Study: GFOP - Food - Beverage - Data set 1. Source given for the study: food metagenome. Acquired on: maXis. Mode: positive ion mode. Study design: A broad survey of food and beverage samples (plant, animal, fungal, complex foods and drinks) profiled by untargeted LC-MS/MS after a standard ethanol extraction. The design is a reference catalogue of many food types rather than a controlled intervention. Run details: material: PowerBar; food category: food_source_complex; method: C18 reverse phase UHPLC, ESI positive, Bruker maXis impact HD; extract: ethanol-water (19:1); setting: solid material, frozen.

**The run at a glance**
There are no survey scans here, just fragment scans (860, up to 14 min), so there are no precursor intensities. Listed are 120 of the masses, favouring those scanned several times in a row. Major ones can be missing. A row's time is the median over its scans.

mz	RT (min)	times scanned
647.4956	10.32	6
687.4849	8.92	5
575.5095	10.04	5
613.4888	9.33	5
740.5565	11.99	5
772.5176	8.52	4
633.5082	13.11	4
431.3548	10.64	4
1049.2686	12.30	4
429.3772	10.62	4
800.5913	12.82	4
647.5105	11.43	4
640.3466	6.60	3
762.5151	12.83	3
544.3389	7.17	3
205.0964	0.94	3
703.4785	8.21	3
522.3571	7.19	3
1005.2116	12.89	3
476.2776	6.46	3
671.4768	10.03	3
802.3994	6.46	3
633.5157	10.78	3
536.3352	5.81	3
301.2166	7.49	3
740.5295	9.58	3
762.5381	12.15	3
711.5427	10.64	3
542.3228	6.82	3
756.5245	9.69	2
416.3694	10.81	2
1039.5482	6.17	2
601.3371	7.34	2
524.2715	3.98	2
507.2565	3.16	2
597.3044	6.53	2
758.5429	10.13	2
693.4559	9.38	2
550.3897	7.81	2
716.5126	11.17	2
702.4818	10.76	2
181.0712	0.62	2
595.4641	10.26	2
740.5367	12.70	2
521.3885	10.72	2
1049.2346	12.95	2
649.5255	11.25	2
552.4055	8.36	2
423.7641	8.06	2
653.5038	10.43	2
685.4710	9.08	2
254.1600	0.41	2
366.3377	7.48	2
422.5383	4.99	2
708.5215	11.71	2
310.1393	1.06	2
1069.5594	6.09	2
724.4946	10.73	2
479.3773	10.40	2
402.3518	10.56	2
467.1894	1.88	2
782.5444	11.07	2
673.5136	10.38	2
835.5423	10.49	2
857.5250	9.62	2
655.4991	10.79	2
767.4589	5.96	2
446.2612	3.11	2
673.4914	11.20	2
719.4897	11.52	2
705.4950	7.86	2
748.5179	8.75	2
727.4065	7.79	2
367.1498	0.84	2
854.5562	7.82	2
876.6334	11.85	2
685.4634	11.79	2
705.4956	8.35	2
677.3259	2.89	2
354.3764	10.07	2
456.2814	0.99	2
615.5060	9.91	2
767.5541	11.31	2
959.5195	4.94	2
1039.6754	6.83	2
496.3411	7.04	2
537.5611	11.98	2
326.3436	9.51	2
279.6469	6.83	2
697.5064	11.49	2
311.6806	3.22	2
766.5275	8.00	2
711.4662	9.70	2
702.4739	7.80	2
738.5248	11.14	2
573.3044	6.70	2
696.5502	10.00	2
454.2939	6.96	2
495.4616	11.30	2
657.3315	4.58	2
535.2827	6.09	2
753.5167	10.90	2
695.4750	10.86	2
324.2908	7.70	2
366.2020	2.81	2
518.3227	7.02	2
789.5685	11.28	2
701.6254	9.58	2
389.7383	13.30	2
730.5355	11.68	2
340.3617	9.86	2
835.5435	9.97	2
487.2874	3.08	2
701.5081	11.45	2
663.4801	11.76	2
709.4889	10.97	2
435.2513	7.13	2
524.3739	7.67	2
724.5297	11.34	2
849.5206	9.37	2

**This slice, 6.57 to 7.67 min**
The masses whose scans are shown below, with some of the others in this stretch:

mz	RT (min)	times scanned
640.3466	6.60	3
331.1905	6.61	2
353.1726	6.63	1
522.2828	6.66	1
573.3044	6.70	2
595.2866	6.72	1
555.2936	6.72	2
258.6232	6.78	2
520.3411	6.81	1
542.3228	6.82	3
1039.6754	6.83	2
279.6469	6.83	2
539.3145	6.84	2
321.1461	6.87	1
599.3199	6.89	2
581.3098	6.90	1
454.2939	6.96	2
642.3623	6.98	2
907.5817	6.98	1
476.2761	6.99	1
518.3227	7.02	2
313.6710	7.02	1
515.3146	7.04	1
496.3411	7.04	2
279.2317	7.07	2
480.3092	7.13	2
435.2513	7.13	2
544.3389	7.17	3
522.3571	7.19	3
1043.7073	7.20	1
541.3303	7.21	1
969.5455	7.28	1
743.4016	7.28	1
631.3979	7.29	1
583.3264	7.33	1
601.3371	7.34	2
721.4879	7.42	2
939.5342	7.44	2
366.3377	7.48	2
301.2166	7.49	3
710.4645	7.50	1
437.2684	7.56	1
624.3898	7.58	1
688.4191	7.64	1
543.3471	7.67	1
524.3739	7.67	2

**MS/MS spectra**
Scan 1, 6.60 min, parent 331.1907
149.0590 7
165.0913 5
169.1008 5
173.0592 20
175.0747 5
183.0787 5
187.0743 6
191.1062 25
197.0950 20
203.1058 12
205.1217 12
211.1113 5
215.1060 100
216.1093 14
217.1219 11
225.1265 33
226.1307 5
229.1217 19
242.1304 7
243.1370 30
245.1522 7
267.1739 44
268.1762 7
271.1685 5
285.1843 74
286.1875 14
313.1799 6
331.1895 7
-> [M+H]+ of C20H26O4; best candidate, uncertain: Carnosol, CC(C)c1cc2c(c(O)c1O)C13CCCC(C)(C)C1CC2OC3=O. (p = 0.64). Class: Prenol lipids.
Peaks: 149.0590: C9H9O2+ loss of C11H18O2; 165.0913: C10H13O2+ loss of C10H14O2; 169.1008: C13H13+ loss of C7H14O4; 173.0592: C11H9O2+ loss of C9H18O2; 175.0747: C11H11O2+ loss of C9H16O2; 183.0787: C13H11O+ loss of C7H16O3; 187.0743: C12H11O2+ loss of C8H16O2; 191.1062: C12H15O2+ loss of C8H12O2; 197.0950: C14H13O+ loss of C6H14O3; 203.1058: C13H15O2+ loss of C7H12O2; 205.1217: C13H17O2+ loss of C7H10O2; 211.1113: C15H15O+ loss of C5H12O3; 215.1060: C14H15O2+ loss of C6H12O2; 217.1219: C14H17O2+ loss of C6H10O2; 225.1265: C16H17O+ loss of C4H10O3; 229.1217: C15H17O2+ loss of C5H10O2; 243.1370: C16H19O2+ loss of C4H8O2; 245.1522: C16H21O2+ loss of C4H6O2; 267.1739: C19H23O+ loss of CH2O2 + H2O; 271.1685: C18H23O2+ loss of C2H4O2; 285.1843: C19H25O2+ loss of CH2O2; 313.1799: C20H25O3+ loss of H2O; 331.1895: C20H27O4+ precursor
Chance of each structure for C20H26O4 [M+H]+: Carnosol, CC(C)c1cc2c(c(O)c1O)C13CCCC(C)(C)C1CC2OC3=O, p=0.64; CC(C)c1cc2c(c(O)c1O)C1C3CCC(C)(C)C1CC2OC3=O, p=0.05; CC(C)c1cc(O)c2c(c1O)C1CC3C(C)(C)CCCC23C(=O)O1, p=0.04; CC(C)C1=CC(=O)C2=C(CCC3C(C)(C)CCCC23C(=O)O)C1=O, p=0.03; none of these, p=0.24

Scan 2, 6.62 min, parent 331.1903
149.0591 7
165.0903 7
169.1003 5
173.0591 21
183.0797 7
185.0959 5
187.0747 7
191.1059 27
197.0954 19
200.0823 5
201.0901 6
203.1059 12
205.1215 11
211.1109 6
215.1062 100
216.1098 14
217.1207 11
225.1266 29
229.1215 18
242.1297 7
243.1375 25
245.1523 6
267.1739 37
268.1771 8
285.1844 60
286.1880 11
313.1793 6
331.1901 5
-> [M+H]+ of C20H26O4; best candidate, uncertain: Carnosol, CC(C)c1cc2c(c(O)c1O)C13CCCC(C)(C)C1CC2OC3=O. (p = 0.64). Class: Prenol lipids.
Peaks: 149.0591: C9H9O2+ loss of C11H18O2; 165.0903: C10H13O2+ loss of C10H14O2; 169.1003: C13H13+ loss of C7H14O4; 173.0591: C11H9O2+ loss of C9H18O2; 183.0797: C13H11O+ loss of C7H16O3; 185.0959: C13H13O+ loss of C7H14O3; 187.0747: C12H11O2+ loss of C8H16O2; 191.1059: C12H15O2+ loss of C8H12O2; 197.0954: C14H13O+ loss of C6H14O3; 201.0901: C13H13O2+ loss of C7H14O2; 203.1059: C13H15O2+ loss of C7H12O2; 205.1215: C13H17O2+ loss of C7H10O2; 211.1109: C15H15O+ loss of C5H12O3; 215.1062: C14H15O2+ loss of C6H12O2; 217.1207: C14H17O2+ loss of C6H10O2; 225.1266: C16H17O+ loss of C4H10O3; 229.1215: C15H17O2+ loss of C5H10O2; 243.1375: C16H19O2+ loss of C4H8O2; 245.1523: C16H21O2+ loss of C4H6O2; 267.1739: C19H23O+ loss of CH2O2 + H2O; 285.1844: C19H25O2+ loss of CH2O2; 313.1793: C20H25O3+ loss of H2O; 331.1901: C20H27O4+ precursor
Chance of each structure for C20H26O4 [M+H]+: Carnosol, CC(C)c1cc2c(c(O)c1O)C13CCCC(C)(C)C1CC2OC3=O, p=0.64; CC(C)c1cc2c(c(O)c1O)C1C3CCC(C)(C)C1CC2OC3=O, p=0.05; CC(C)c1cc(O)c2c(c1O)C1CC3C(C)(C)CCCC23C(=O)O1, p=0.04; CC(C)C1=CC(=O)C2=C(CCC3C(C)(C)CCCC23C(=O)O)C1=O, p=0.03; none of these, p=0.24

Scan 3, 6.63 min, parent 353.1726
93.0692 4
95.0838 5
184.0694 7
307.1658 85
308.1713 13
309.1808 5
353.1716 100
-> Comes out with scan 1, and the two masses fit one molecule, C20H26O4, as [M+H]+ there and [M+Na]+ here. The ion is then C20H26NaO4+.
Peaks: 307.1658: C19H24NaO2+ loss of CH2O2; 309.1808: C19H26NaO2+ loss of CO2; 353.1716: C20H26NaO4+ precursor

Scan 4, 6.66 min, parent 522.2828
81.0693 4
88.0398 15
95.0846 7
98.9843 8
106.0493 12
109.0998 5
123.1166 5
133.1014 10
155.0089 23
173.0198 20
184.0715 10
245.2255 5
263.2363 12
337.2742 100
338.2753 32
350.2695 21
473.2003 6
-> Likely the lipid LPS 18:2 (C24H44NO9P, [M+H]+). (p = 0.72).
Peaks: 81.0693: C6H9+; 88.0398: C3H6NO2+; 95.0846: C7H11+; 98.9843: H4O4P+; 106.0493: C3H8NO3+; 109.0998: C8H13+; 123.1166: C9H15+; 133.1014: C10H13+; 155.0089: C3H8O5P+; 173.0198: C3H10O6P+; 184.0715: C5H15NO4P+; 245.2255: C18H29+; 263.2363: C18H31O+; 337.2742: C21H37O3+ loss of C3H8NO6P; 350.2695: C21H36NO3+ loss of C3H9O6P

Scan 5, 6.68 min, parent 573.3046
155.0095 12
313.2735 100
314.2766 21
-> Likely the lipid LPI 16:0 (C25H49O12P, [M+H]+). (p = 0.74).
Peaks: 155.0095: C3H8O5P+; 313.2735: C19H37O3+

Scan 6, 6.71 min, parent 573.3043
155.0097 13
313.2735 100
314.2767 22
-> Likely the lipid LPI 16:0 (C25H49O12P, [M+H]+). (p = 0.74).
Peaks: 155.0097: C3H8O5P+; 313.2735: C19H37O3+

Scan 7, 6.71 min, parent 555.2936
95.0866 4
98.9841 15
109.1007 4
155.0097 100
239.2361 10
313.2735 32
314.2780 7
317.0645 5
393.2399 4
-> Likely the lipid LPI 16:0 (C25H49O12P, [M+H-H2O]+). (p = 0.73).
Peaks: 95.0866: C7H11+; 98.9841: H4O4P+; 109.1007: C8H13+; 155.0097: C3H8O5P+; 239.2361: C16H31O+; 313.2735: C19H37O3+; 317.0645: C9H18O10P+; 393.2399: C19H38O6P+ loss of C6H10O5

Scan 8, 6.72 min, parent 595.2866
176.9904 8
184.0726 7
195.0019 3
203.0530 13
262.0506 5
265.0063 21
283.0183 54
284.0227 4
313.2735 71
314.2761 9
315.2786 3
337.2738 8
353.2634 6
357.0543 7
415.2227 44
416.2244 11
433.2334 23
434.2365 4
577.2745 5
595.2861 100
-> Elutes with scan 5, and the two masses fit one molecule, C25H49O12P, as [M+H]+ there and [M+Na]+ here. Likely the lipid LPI 16:0 (C25H49O12P, [M+Na]+). (p = 0.82).
Peaks: 195.0019: C3H9NaO6P+; 313.2735: C19H37O3+; 415.2227: C19H37NaO6P+ loss of C6H12O6; 577.2745: C25H47NaO11P+ loss of H2O; 595.2861: C25H49NaO12P+ precursor

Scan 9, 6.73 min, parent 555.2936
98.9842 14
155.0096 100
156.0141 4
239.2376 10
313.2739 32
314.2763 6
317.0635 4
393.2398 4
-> Likely the lipid LPI 16:0 (C25H49O12P, [M+H-H2O]+). (p = 0.73).
Peaks: 98.9842: H4O4P+; 155.0096: C3H8O5P+; 239.2376: C16H31O+; 313.2739: C19H37O3+; 317.0635: C9H18O10P+; 393.2398: C19H38O6P+ loss of C6H10O5

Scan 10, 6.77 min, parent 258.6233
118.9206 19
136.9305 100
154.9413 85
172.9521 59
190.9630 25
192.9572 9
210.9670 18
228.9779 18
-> Reads as inorganic or metal-containing ion. (p = 0.80)

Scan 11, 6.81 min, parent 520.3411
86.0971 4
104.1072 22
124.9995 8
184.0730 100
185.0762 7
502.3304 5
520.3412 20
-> Ion C26H51NO7P+, likely [M+H]+ of C26H50NO7P; structure open. (p = 0.98). Class: Glycerophospholipids.
Peaks: 86.0971: C5H12N+; 104.1072: C5H14NO+; 124.9995: C2H6O4P+; 184.0730: C5H15NO4P+; 502.3304: C26H49NO6P+ loss of H2O; 520.3412: C26H51NO7P+ precursor

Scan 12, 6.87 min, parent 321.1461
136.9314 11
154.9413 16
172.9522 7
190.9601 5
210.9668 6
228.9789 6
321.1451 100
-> Best ion formula, uncertain: C21H21O3+. May be an in-source fragment.

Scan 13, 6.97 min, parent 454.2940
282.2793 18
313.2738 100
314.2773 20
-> Likely the lipid LPE 16:0 (C21H44NO7P, [M+H]+). (p = 0.84).
Peaks: 282.2793: C18H36NO+ loss of C3H9O6P; 313.2738: C19H37O3+ loss of C2H8NO4P

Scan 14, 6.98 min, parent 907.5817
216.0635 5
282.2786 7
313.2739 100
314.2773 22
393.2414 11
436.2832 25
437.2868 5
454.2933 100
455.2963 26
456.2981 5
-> Appears at about the same time as scan 13, and together they fit one molecule, C21H44NO7P, as [M+H]+ there and [2M+H]+ here. That would make the ion C42H89N2O14P2+.
Peaks: 282.2786: C18H36NO+

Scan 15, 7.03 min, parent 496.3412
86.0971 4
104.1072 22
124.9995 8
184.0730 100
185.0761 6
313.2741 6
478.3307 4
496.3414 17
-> The ion is C24H51NO7P+. (p = 0.99). Class: Glycerophospholipids.
Peaks: 86.0971: C5H12N+; 104.1072: C5H14NO+; 124.9995: C2H6O4P+; 184.0730: C5H15NO4P+; 313.2741: C19H37O3+ loss of C5H14NO4P; 478.3307: C24H49NO6P+ loss of H2O; 496.3414: C24H51NO7P+ precursor

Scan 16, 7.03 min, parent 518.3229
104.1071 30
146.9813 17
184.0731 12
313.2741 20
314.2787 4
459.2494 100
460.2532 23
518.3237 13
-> Lipid LPC 16:0 (C24H50NO7P, [M+Na]+); chains and positions are not fixed. (p = 0.96).
Peaks: 104.1071: C5H14NO+; 146.9813: C2H5NaO4P+; 313.2741: C19H37O3+; 459.2494: C21H41NaO7P+ loss of C3H9N; 518.3237: C24H50NNaO7P+ precursor

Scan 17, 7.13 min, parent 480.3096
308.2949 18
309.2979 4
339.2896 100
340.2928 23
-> Ion C23H47NO7P+, likely [M+H]+ of C23H46NO7P; structure open. (p = 0.96).
Peaks: 308.2949: C20H38NO+ loss of C3H9O6P; 339.2896: C21H39O3+ loss of C2H8NO4P

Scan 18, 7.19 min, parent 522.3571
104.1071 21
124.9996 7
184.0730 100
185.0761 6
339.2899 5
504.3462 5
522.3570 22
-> The ion is C26H53NO7P+. (p = 1.00). Class: Glycerophospholipids.
Peaks: 104.1071: C5H14NO+; 124.9996: C2H6O4P+; 184.0730: C5H15NO4P+; 339.2899: C21H39O3+ loss of C5H14NO4P; 504.3462: C26H51NO6P+ loss of H2O; 522.3570: C26H53NO7P+ precursor

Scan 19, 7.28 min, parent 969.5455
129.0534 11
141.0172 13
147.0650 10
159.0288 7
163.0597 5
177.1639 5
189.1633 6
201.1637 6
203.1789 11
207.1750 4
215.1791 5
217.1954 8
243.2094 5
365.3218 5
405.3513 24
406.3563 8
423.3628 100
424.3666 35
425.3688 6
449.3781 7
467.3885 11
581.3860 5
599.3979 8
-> Ion C50H81O18+, likely [M+H]+ of C50H80O18; structure open. (p = 0.77).
Peaks: 129.0534: C6H9O3+; 141.0172: C6H5O4+; 147.0650: C6H11O4+; 159.0288: C6H7O5+; 163.0597: C6H11O5+; 177.1639: C13H21+; 189.1633: C14H21+; 201.1637: C15H21+; 203.1789: C15H23+; 207.1750: C14H23O+; 215.1791: C16H23+; 217.1954: C16H25+; 243.2094: C18H27+; 365.3218: C27H41+; 405.3513: C30H45+; 423.3628: C30H47O+; 467.3885: C32H51O2+

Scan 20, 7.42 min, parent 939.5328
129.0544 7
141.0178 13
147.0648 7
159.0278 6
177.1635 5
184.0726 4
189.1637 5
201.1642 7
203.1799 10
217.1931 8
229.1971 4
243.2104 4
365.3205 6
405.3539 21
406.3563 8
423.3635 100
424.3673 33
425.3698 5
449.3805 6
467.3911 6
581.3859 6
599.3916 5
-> Best ion formula, uncertain: C49H79O17+. (p = 0.76).
Peaks: 129.0544: C6H9O3+; 141.0178: C6H5O4+; 147.0648: C6H11O4+; 159.0278: C6H7O5+; 177.1635: C13H21+; 189.1637: C14H21+; 201.1642: C15H21+; 203.1799: C15H23+; 217.1931: C16H25+; 229.1971: C17H25+; 243.2104: C18H27+; 365.3205: C27H41+; 423.3635: C30H47O+; 467.3911: C32H51O2+

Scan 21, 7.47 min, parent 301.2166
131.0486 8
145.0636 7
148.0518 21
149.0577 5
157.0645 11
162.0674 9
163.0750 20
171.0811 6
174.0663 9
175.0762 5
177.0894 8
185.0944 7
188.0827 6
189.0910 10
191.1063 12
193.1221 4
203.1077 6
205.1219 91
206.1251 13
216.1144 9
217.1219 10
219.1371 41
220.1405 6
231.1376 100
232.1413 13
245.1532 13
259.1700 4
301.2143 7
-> The ion is C20H29O2+. (p = 1.00).
Peaks: 131.0486: C9H7O+ loss of C11H22O; 145.0636: C10H9O+ loss of C10H20O; 157.0645: C11H9O+ loss of C9H20O; 163.0750: C10H11O2+ loss of C10H18; 171.0811: C12H11O+ loss of C8H18O; 175.0762: C11H11O2+ loss of C9H18; 177.0894: C11H13O2+ loss of C9H16; 185.0944: C13H13O+ loss of C7H16O; 189.0910: C12H13O2+ loss of C8H16; 191.1063: C12H15O2+ loss of C8H14; 193.1221: C12H17O2+ loss of C8H12; 203.1077: C13H15O2+ loss of C7H14; 205.1219: C13H17O2+ loss of C7H12; 217.1219: C14H17O2+ loss of C6H12; 219.1371: C14H19O2+ loss of C6H10; 231.1376: C15H19O2+ loss of C5H10; 245.1532: C16H21O2+ loss of C4H8; 259.1700: C17H23O2+ loss of C3H6; 301.2143: C20H29O2+ precursor
Chance of each structure for C20H28O2 [M+H]+: C=C(C)c1cc2c(c(OC)c1O)C1(C)CCCC(C)(C)C1C2, p=0.09; COc1c(C(C)C)cc2c(c1O)C1=C(CC2)C(C)(C)CCC1 (in silico), p=0.03; none of these, p=0.88

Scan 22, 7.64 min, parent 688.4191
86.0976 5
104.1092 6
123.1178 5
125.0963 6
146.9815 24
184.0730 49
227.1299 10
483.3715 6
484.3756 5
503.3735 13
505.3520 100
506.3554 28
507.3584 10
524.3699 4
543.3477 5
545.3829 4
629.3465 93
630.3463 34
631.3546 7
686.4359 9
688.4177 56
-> A weak lead: PC 25:1;O2, C33H64NO10P, [M+Na]+. (p = 0.64).
Peaks: 86.0976: C5H12N+; 123.1178: C9H15+; 125.0963: C8H13O+; 146.9815: C2H5NaO4P+; 629.3465: C30H55NaO10P+ loss of C3H9N; 631.3546: C30H57NaO10P+ loss of C3H7N; 688.4177: C33H64NNaO10P+ precursor

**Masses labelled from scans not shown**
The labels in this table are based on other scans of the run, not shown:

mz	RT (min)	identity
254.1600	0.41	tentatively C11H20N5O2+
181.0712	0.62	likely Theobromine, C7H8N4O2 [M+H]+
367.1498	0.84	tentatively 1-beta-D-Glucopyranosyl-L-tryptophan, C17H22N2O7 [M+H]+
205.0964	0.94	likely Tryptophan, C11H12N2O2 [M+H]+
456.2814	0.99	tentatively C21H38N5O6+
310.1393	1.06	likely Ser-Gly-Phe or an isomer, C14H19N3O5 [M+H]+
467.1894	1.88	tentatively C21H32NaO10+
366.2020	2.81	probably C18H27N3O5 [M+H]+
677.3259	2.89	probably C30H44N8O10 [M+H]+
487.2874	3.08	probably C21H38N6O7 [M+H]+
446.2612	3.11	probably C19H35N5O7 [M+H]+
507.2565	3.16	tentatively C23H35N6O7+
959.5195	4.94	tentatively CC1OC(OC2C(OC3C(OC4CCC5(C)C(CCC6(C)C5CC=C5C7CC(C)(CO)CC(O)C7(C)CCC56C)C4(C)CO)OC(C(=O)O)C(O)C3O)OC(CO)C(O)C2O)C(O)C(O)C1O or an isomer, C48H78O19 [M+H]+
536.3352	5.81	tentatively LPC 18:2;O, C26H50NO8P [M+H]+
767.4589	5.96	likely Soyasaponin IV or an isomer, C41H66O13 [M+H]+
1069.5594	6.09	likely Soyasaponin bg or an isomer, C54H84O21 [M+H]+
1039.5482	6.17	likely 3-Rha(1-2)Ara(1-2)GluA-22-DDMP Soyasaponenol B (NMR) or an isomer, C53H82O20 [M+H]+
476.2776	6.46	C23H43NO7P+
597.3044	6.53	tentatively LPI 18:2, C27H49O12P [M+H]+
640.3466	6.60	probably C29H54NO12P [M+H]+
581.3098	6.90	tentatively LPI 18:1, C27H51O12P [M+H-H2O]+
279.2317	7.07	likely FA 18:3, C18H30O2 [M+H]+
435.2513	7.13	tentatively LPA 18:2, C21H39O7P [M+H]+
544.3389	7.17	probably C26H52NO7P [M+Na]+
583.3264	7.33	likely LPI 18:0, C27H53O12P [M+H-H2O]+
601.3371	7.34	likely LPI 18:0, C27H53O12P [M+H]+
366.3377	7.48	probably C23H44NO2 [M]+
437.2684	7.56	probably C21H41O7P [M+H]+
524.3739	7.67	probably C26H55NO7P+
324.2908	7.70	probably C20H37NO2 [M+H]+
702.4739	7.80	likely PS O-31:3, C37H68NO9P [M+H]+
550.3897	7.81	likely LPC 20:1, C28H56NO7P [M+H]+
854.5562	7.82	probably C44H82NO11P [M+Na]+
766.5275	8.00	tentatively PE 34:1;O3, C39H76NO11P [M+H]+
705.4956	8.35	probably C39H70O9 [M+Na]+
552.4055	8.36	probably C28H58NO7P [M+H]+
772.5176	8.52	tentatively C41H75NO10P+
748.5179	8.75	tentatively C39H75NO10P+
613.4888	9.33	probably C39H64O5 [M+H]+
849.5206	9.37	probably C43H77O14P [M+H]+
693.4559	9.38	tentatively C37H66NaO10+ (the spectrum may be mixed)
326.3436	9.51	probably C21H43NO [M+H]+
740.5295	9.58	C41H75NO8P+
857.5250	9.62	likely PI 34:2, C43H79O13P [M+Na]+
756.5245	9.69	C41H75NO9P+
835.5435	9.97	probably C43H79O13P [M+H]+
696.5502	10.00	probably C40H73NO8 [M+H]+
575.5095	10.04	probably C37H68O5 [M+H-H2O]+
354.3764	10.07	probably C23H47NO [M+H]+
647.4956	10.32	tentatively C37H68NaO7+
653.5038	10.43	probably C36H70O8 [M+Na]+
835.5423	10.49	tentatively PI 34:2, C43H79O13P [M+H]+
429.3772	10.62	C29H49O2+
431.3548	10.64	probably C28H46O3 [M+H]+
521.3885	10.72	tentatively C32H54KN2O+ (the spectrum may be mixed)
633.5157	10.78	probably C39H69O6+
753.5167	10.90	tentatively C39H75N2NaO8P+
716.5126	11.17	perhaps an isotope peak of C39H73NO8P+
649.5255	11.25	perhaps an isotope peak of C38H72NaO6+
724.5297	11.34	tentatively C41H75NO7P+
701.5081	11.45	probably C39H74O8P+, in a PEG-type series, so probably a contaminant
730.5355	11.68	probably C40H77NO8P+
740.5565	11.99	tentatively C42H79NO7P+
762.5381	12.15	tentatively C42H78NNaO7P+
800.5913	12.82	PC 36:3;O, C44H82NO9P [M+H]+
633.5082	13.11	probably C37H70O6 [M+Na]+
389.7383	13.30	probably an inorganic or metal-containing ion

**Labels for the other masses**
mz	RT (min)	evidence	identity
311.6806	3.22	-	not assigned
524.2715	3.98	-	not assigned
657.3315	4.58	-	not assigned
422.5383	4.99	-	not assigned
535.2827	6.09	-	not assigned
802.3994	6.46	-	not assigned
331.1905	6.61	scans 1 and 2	tentatively Carnosol, C20H26O4 [M+H]+
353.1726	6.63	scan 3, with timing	probably [M+Na]+ of the molecule that gives 331.1905 (tentatively Carnosol)
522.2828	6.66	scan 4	likely LPS 18:2, C24H44NO9P [M+H]+
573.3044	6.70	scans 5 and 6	likely LPI 16:0, C25H49O12P [M+H]+
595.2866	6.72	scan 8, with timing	probably [M+Na]+ of the molecule that gives 573.3044 (likely LPI 16:0)
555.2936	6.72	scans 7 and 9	likely LPI 16:0, C25H49O12P [M+H-H2O]+
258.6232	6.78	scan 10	probably an inorganic or metal-containing ion
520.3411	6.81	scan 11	probably C26H50NO7P [M+H]+
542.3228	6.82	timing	probably [M+Na]+ of the molecule that gives 520.3411 (C26H50NO7P)
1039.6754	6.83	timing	probably [2M+H]+ of the molecule that gives 520.3411 (C26H50NO7P)
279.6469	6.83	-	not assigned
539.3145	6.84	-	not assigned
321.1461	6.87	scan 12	tentatively C21H21O3+
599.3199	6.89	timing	probably [M+H]+ of the molecule that gives 581.3098 (tentatively LPI 18:1)
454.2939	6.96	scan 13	likely LPE 16:0, C21H44NO7P [M+H]+
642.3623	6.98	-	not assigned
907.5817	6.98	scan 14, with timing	probably [2M+H]+ of the molecule that gives 454.2939 (likely LPE 16:0)
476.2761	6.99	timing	probably [M+Na]+ of the molecule that gives 454.2939 (likely LPE 16:0)
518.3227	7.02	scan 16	LPC 16:0, C24H50NO7P [M+Na]+
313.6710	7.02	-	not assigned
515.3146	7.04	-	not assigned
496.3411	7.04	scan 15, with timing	probably [M+H]+ of the molecule that gives 518.3227 (LPC 16:0)
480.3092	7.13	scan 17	probably C23H46NO7P [M+H]+
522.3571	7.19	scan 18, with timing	probably [M+H]+ of the molecule that gives 544.3389 (C26H52NO7P)
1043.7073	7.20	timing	probably [2M+H]+ of the molecule that gives 544.3389 (C26H52NO7P)
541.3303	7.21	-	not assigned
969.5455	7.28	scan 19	probably C50H80O18 [M+H]+
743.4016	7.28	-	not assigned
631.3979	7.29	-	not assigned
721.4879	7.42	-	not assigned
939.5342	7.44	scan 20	tentatively C49H79O17+
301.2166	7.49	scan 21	C20H29O2+
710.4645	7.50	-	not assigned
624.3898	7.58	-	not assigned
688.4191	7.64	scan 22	tentatively PC 25:1;O2, C33H64NO10P [M+Na]+
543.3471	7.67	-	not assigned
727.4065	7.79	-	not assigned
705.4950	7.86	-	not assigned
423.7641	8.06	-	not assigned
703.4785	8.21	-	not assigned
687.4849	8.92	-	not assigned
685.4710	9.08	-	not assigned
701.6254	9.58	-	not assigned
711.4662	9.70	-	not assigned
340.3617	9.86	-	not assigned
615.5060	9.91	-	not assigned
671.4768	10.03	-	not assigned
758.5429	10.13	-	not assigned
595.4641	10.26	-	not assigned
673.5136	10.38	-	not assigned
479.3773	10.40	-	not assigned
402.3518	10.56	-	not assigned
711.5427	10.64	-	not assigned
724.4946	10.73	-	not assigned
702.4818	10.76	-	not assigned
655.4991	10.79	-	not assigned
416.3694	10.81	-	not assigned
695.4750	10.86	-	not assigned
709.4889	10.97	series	likely a PEG-type polymer or detergent, in a series with steps of C2H4O
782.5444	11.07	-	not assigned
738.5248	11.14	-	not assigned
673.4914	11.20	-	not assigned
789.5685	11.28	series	likely a PEG-type polymer or detergent, in a series with steps of C2H4O
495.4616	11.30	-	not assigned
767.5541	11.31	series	likely a PEG-type polymer or detergent, in a series with steps of C2H4O
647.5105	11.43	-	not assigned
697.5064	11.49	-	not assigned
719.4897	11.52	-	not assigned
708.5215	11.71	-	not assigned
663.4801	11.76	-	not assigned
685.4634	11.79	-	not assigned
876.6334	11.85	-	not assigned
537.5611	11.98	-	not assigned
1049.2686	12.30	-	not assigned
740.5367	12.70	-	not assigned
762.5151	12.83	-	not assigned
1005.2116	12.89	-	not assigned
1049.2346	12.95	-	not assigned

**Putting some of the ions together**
- At 6.61 min, 2 masses probably come from one molecule, tentatively Carnosol (C20H26O4): 331.1905 [M+H]+ and 353.1726 [M+Na]+.
- At 6.70 min, 2 masses probably come from one molecule, likely LPI 16:0 (C25H49O12P): 573.3044 [M+H]+ and 595.2866 [M+Na]+.
- At 6.81 min, 3 masses probably come from one molecule, C26H50NO7P: 520.3411 [M+H]+, 542.3228 [M+Na]+ and 1039.6754 [2M+H]+.
- At 6.90 min, 2 masses probably come from one molecule, tentatively LPI 18:1 (C27H51O12P): 581.3098 [M+H-H2O]+ and 599.3199 [M+H]+.
- At 6.96 min, 3 masses probably come from one molecule, likely LPE 16:0 (C21H44NO7P): 454.2939 [M+H]+, 476.2761 [M+Na]+ and 907.5817 [2M+H]+.
- At 7.02 min, 2 masses probably come from one molecule, LPC 16:0 (C24H50NO7P): 518.3227 [M+Na]+ and 496.3411 [M+H]+.
- At 7.17 min, 3 masses probably come from one molecule, C26H52NO7P: 544.3389 [M+Na]+, 522.3571 [M+H]+ and 1043.7073 [2M+H]+.